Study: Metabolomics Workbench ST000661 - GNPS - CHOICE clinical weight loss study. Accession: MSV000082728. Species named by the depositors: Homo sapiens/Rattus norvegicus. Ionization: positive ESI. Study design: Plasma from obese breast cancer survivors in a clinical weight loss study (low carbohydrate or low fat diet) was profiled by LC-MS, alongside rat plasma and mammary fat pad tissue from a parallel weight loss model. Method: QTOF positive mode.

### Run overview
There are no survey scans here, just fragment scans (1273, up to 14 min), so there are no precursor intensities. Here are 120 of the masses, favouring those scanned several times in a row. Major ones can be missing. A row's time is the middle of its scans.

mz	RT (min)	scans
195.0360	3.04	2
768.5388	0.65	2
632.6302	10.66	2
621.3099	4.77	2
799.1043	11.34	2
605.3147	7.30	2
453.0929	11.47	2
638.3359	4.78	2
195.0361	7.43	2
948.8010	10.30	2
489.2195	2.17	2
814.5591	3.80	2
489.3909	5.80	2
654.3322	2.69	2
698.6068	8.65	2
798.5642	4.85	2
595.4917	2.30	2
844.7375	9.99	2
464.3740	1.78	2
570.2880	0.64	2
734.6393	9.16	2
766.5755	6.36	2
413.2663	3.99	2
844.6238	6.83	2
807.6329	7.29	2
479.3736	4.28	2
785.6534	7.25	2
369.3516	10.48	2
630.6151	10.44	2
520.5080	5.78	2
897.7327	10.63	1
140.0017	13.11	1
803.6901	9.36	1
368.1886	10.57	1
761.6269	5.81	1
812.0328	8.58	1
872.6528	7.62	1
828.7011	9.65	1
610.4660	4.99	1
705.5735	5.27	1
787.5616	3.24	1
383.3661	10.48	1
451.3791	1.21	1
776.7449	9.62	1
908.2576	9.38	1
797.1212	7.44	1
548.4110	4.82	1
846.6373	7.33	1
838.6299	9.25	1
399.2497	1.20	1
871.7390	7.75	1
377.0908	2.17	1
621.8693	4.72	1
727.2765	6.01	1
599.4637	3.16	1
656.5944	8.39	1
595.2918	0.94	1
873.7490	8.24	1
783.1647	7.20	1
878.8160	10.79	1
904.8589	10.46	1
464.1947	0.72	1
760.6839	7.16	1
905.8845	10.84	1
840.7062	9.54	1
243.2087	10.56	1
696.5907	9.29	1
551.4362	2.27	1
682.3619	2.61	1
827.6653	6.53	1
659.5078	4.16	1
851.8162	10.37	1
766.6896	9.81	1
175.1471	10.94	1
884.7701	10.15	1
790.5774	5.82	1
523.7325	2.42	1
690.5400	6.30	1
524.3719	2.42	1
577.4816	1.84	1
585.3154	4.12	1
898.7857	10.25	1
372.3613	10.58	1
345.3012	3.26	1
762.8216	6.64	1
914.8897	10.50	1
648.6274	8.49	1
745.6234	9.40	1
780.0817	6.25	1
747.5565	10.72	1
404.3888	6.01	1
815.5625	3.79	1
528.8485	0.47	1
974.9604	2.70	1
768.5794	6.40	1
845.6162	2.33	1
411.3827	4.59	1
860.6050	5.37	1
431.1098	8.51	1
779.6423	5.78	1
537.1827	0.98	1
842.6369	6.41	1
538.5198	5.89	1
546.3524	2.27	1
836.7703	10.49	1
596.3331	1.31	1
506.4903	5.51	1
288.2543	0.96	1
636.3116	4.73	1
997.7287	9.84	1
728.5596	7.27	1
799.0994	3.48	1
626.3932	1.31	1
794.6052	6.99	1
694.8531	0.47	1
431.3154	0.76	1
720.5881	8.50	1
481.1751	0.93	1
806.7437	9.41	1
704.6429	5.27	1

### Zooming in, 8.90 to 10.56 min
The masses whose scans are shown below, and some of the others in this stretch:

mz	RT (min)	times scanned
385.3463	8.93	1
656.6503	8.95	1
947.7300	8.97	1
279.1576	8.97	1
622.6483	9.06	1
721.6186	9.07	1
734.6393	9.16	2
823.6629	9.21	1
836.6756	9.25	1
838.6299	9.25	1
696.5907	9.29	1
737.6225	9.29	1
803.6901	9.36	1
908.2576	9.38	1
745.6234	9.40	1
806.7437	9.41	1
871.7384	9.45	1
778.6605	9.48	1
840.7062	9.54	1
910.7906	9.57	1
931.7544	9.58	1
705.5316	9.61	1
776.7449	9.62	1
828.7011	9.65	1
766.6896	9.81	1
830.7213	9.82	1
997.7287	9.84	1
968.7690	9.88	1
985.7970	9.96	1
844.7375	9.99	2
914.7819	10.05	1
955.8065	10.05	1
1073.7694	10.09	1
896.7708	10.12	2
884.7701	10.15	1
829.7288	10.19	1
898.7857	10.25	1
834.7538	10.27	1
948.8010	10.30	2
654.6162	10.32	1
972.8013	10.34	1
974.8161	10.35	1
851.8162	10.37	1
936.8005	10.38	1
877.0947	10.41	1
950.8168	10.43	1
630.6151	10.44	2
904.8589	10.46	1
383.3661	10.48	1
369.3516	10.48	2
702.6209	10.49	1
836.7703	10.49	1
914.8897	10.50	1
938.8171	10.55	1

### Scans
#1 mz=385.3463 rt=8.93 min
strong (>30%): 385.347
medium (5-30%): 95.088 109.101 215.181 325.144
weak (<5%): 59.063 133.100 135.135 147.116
Ion formula C27H45O+; adduct and structure open. A better scan would help confirm this.

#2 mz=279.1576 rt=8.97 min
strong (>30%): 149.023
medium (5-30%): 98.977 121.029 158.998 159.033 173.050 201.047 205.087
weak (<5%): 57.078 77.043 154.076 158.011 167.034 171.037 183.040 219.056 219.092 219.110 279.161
Likely calcium adduct ion: CaC10H27N2O4+.

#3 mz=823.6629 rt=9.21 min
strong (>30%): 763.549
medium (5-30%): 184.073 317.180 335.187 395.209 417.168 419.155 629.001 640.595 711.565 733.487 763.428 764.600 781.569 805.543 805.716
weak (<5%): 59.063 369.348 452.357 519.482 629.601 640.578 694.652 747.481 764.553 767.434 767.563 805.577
Tentative composition C52H88NO6+. The selected precursor is its M+1 isotope peak.

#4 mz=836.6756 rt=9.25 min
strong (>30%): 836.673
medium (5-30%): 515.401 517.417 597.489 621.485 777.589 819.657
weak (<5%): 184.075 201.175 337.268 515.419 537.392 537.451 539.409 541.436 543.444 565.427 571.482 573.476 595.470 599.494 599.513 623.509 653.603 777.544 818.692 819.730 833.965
Tentative composition C53H90NO6+.

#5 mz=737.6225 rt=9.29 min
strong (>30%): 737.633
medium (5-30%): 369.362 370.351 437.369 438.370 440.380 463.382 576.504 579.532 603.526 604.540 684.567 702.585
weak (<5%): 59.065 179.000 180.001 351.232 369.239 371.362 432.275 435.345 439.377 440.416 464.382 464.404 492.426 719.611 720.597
Precursor loses NH3 to 720.597, H2O to 719.611, H2O + NH3 to 702.585.

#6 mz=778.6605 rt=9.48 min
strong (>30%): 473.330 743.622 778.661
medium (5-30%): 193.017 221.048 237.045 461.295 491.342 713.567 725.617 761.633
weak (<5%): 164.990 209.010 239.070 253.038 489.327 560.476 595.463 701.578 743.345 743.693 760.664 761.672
Precursor loses NH3 to 761.633, H2O + NH3 to 743.622.

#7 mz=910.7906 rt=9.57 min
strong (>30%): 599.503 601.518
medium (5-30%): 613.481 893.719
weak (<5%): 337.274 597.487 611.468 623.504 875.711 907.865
Ion C58H104NO6+, likely [M+NH4]+ of C58H100O6; structure open.
Peaks:
  599.503 C39H67O4+
  601.518 C39H69O4+
  613.481 C39H65O5+

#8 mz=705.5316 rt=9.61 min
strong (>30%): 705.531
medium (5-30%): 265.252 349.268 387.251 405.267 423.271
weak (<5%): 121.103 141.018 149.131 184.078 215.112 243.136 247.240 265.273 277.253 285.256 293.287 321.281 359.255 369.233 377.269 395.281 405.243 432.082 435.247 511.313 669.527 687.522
Precursor loses H2O to 687.522.

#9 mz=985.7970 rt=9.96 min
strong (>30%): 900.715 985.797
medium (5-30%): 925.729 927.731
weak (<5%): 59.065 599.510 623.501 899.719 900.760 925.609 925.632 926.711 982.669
Tentative composition C63H105N2O6+. This ion alone may not settle the call.

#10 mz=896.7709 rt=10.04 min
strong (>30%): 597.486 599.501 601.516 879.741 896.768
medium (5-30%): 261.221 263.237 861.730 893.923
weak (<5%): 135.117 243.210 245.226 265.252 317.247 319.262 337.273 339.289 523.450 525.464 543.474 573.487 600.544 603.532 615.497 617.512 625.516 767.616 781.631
triacylglycerol; TG 54:6; C57H98O6; [M+NH4]+.
Peaks:
  261.221 C18H29O+
  263.237 C18H31O+
  337.273 C21H37O3+
  597.486 C39H65O4+
  599.501 C39H67O4+
  861.730 C57H97O5+ (loss of H2O + NH3)
  879.741 C57H99O6+ (loss of NH3)
  896.768 C57H102NO6+ (precursor)

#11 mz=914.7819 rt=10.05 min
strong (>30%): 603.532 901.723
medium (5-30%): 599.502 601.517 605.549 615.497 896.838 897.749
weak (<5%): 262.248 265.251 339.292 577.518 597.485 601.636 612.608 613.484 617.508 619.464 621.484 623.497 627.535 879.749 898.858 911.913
Tentative composition C57H104NO7+.
Peaks:
  577.518 C37H69O4+
  599.502 C39H67O4+
  601.517 C39H69O4+
  603.532 C39H71O4+
  605.549 C39H73O4+
  615.497 C39H67O5+

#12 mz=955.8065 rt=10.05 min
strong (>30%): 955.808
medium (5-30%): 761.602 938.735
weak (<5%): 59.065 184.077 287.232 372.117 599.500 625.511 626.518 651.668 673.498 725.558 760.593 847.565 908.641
Tentative composition C59H107N2O7+. This ion alone may not settle the call.

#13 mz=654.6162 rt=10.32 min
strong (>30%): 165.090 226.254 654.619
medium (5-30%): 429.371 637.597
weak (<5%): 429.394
Tentative composition C42H81NNaO2+. This ion alone may not settle the call.

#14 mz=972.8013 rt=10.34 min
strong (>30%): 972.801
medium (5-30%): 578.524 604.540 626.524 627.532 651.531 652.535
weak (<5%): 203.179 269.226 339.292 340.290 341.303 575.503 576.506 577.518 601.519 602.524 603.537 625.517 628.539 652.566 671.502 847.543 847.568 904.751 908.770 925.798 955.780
Ion formula C63H106NO6+; adduct and structure open. Class: Glycerolipids.
Peaks:
  203.179 C15H23+
  269.226 C20H29+
  339.292 C24H37N+•
  575.503 C37H67O4+
  577.518 C37H69O4+
  601.519 C39H69O4+
  604.540 C39H72O4+•
  625.517 C41H69O4+
  627.532 C41H71O4+
  652.566 C43H74NO3+
  671.502 C45H67O4+
  908.770 C58H102NO6+ (loss of C5H4)
  955.780 C63H103O6+ (loss of NH3)
  972.801 C63H106NO6+ (precursor)

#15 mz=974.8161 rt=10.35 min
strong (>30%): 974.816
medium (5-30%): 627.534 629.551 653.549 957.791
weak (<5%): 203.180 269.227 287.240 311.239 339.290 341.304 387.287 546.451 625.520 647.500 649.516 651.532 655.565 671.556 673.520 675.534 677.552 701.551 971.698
Lipid: TG 60:9 (C63H104O6, [M+NH4]+).
Peaks:
  203.180 C15H23+
  269.227 C20H29+
  311.239 C22H31O+
  339.290 C21H39O3+
  341.304 C21H41O3+
  546.451 C34H60NO4+
  625.520 C41H69O4+
  627.534 C41H71O4+
  629.551 C41H73O4+
  647.500 C43H67O4+
  651.532 C43H71O4+
  653.549 C43H73O4+
  655.565 C43H75O4+
  673.520 C45H69O4+
  675.534 C45H71O4+
  677.552 C45H73O4+
  701.551 C47H73O4+
  957.791 C63H105O6+ (loss of NH3)
  974.816 C63H108NO6+ (precursor)

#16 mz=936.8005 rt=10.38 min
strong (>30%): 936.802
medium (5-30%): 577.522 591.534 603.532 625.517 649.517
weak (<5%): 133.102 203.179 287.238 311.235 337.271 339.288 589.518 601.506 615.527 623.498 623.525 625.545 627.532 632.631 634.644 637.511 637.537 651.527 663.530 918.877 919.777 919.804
Ion formula C60H106NO6+; adduct and structure open.
Peaks:
  133.102 C10H13+
  203.179 C15H23+
  287.238 C20H31O+
  589.518 C38H69O4+
  591.534 C38H71O4+
  623.525 C38H71O6+
  625.517 C41H69O4+
  627.532 C41H71O4+
  632.631 C42H82NO2+
  637.537 C39H73O6+
  649.517 C43H69O4+
  919.777 C60H103O6+ (loss of NH3)
  936.802 C60H106NO6+ (precursor)

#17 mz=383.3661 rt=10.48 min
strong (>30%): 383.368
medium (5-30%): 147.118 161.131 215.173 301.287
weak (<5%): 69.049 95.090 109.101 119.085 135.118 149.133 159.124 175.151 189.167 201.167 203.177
Tentative composition C28H47+. A better scan would help confirm this.

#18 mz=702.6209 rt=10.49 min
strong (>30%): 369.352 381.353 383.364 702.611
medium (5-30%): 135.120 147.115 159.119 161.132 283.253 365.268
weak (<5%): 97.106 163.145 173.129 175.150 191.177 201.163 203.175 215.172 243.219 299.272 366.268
CE 21:5, C48H76O2, [M+NH4]+; cholesteryl ester by its class-specific fragments.
Peaks:
  161.132 C12H17+
  369.352 C27H45+
  381.353 C28H45+
  702.611 C48H80NO2+ (precursor)

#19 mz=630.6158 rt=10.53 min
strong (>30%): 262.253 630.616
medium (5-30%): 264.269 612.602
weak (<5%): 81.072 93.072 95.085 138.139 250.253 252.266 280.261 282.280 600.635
ceramide; Cer 42:2;O2; C42H81NO3; [M+H-H2O]+.
Peaks:
  250.253 C17H32N+
  262.253 C18H32N+
  264.269 C18H34N+
  282.280 C18H36NO+
  630.616 C42H80NO2+ (precursor)

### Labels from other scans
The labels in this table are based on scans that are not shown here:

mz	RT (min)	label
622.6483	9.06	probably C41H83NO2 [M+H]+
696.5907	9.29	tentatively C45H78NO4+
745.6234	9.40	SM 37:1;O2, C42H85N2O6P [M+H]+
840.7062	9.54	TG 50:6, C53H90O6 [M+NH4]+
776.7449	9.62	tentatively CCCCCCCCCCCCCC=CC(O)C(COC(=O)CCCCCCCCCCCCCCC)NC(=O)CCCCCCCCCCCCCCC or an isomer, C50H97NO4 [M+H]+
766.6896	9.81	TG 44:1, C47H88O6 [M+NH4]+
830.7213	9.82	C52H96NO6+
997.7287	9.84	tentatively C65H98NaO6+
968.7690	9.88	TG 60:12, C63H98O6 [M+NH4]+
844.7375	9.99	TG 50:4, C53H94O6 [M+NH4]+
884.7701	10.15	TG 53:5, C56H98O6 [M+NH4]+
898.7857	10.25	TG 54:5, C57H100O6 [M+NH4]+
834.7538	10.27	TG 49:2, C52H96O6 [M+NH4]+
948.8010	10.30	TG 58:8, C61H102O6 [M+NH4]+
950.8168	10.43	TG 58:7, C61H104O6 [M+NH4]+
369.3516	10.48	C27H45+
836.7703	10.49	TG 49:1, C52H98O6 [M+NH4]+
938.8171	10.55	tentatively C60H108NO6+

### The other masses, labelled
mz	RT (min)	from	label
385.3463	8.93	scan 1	probably C27H45O+
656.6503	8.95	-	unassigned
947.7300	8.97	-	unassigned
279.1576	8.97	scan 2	probably a calcium adduct ion
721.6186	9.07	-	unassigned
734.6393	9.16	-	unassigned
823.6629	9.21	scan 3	perhaps an isotope peak of C52H88NO6+
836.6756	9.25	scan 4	tentatively C53H90NO6+
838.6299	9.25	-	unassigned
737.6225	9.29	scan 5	unassigned
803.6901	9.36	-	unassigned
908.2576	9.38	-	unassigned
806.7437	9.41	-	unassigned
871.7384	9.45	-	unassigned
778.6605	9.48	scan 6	unassigned
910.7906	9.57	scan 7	probably C58H100O6 [M+NH4]+
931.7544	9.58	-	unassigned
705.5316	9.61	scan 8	unassigned
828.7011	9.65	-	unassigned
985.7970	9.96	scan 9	tentatively C63H105N2O6+
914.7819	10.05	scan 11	tentatively C57H104NO7+
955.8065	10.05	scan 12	tentatively C59H107N2O7+
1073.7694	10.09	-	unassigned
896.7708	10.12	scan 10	TG 54:6, C57H98O6 [M+NH4]+
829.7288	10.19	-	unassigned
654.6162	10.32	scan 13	tentatively C42H81NNaO2+
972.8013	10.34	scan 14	C63H106NO6+
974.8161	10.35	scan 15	TG 60:9, C63H104O6 [M+NH4]+
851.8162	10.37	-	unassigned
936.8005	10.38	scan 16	C60H106NO6+
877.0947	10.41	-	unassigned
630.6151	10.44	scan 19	Cer 42:2;O2, C42H81NO3 [M+H-H2O]+
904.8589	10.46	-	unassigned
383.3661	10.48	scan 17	tentatively C28H47+
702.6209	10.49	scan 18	CE 21:5, C48H76O2 [M+NH4]+
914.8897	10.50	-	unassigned